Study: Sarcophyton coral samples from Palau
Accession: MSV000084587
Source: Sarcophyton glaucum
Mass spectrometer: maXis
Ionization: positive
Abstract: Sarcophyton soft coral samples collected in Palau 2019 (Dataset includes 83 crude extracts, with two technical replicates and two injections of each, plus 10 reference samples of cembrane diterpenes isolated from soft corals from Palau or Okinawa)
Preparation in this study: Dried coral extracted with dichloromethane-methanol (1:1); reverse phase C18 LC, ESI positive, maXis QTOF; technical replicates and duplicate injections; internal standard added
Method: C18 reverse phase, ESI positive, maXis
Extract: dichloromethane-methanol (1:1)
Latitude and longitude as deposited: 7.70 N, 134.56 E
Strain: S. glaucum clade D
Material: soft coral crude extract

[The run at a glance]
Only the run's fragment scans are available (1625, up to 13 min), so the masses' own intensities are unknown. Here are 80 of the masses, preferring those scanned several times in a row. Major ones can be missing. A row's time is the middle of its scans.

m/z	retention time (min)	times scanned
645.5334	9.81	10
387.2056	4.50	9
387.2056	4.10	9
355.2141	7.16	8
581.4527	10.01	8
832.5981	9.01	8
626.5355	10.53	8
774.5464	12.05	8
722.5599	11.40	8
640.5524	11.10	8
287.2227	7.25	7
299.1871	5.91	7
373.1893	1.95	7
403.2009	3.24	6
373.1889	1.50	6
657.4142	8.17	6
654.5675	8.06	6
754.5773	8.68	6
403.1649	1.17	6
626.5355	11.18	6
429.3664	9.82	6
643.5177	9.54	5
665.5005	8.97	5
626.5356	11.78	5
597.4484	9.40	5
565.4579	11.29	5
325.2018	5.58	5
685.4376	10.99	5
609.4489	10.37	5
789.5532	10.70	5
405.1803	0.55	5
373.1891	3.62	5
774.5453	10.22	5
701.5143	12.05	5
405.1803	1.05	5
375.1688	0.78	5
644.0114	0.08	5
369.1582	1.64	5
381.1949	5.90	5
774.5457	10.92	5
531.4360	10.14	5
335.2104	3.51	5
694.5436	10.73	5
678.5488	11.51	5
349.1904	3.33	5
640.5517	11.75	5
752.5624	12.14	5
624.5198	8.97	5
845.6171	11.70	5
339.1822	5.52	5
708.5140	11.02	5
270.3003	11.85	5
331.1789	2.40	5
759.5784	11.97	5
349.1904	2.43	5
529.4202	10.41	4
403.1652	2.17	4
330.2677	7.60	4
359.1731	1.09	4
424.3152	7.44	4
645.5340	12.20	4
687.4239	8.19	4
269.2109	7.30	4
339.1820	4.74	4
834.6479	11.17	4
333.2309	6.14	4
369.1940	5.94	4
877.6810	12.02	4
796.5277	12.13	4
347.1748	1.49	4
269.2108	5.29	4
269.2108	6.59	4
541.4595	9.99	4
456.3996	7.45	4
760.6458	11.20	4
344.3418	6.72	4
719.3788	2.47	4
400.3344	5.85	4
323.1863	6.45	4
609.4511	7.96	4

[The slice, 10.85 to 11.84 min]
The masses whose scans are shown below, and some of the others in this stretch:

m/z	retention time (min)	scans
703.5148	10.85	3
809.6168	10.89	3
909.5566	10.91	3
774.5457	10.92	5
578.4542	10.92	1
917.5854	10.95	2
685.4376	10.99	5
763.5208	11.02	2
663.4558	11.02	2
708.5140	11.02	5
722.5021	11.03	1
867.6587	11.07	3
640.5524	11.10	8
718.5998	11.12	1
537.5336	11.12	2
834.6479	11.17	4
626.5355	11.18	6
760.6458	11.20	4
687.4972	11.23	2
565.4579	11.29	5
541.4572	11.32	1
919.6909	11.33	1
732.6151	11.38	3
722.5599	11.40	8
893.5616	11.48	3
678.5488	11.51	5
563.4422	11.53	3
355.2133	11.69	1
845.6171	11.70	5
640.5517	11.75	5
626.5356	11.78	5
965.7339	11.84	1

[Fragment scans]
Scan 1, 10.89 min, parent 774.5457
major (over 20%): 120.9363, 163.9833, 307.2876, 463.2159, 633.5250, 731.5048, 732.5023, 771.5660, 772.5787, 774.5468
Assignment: Ion formula probably C45H77NO7P+. This scan alone may not settle the call.

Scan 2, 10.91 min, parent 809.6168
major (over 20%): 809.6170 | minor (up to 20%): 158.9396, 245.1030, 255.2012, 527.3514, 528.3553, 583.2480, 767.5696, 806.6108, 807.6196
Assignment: Losses from the precursor: C3H6 to 767.5696. No formula scored well. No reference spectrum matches.

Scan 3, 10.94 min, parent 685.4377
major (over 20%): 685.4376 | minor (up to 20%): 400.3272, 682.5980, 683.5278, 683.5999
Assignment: The ion is C42H63NaO4P+. Another ion of the same compound would help confirm this.

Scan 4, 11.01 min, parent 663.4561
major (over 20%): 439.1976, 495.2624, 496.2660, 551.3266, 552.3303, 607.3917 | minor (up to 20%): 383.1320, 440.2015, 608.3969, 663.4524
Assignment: The ion is C42H64O4P+. This scan alone may not settle the call.

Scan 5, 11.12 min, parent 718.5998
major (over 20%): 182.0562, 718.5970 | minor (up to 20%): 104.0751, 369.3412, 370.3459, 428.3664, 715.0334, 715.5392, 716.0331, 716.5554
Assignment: Ion formula probably C44H80NO6+.

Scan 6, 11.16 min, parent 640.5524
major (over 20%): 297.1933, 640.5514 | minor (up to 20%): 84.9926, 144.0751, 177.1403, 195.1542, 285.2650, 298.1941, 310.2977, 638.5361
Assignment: No formula scored well. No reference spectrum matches.

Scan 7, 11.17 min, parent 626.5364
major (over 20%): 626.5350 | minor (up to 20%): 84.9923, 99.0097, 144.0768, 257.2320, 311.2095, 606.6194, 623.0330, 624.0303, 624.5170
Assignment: By mass alone: 144.0768 C5H10N3O2+. No formula scored well. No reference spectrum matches.

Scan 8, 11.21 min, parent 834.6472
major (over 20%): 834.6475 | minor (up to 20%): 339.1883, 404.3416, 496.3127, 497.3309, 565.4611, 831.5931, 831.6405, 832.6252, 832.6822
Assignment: Ion formula probably C47H89NNaO9+. Another ion of the same compound would help confirm this.

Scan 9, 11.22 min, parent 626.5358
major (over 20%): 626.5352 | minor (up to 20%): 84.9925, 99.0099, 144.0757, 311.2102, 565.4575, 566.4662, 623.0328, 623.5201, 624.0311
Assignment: No formula scored well. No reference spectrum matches.

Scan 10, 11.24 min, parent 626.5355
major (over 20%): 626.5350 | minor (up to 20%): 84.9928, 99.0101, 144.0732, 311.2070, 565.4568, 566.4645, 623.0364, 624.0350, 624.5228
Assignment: No formula scored well. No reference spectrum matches.

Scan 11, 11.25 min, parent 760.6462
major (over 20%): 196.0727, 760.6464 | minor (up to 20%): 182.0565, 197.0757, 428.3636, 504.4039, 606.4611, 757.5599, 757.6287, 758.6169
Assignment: Ion formula probably C47H86NO6+. (p = 0.60).
Annotated peaks: 196.0727 C10H12O4+•; 504.4039 C31H54NO4+; 760.6464 precursor

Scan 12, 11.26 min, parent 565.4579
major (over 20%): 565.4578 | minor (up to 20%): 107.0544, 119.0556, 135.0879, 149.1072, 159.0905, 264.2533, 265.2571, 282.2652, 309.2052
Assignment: By mass alone: 149.1072 C9H13N2+. No formula scored well. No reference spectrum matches.

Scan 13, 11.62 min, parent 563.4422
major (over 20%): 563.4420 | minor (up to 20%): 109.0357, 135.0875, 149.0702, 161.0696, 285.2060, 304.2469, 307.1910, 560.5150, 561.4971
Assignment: No formula scored well. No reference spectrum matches.

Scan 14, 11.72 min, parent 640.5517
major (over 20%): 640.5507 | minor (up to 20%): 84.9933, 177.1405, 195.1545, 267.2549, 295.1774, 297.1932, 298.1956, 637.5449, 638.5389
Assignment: No formula scored well. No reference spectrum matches.

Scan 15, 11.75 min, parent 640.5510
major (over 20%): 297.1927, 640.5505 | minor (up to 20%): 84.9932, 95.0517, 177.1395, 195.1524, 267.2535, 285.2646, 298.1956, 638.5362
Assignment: No formula scored well. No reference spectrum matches.

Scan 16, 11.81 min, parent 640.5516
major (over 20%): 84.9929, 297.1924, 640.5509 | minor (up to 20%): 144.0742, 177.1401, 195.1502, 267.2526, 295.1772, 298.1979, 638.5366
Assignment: No formula scored well. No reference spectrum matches.

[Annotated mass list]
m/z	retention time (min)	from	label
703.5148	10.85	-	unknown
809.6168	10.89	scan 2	unknown
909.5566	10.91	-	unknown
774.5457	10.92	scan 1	tentatively C45H77NO7P+
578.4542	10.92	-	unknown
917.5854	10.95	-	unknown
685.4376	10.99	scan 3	probably C42H63NaO4P+
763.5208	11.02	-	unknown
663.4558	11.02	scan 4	probably C42H64O4P+
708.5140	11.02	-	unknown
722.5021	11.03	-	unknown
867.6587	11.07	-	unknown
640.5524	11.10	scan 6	unknown
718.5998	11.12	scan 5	tentatively C44H80NO6+
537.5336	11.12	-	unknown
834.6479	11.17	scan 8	tentatively C47H89NNaO9+
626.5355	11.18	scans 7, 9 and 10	unknown
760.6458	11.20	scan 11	tentatively C47H86NO6+
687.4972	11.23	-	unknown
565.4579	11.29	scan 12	unknown
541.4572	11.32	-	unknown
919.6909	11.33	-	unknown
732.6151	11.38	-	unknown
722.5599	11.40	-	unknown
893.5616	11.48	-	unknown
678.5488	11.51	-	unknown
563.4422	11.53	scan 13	unknown
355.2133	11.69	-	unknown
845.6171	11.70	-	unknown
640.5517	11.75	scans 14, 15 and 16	unknown
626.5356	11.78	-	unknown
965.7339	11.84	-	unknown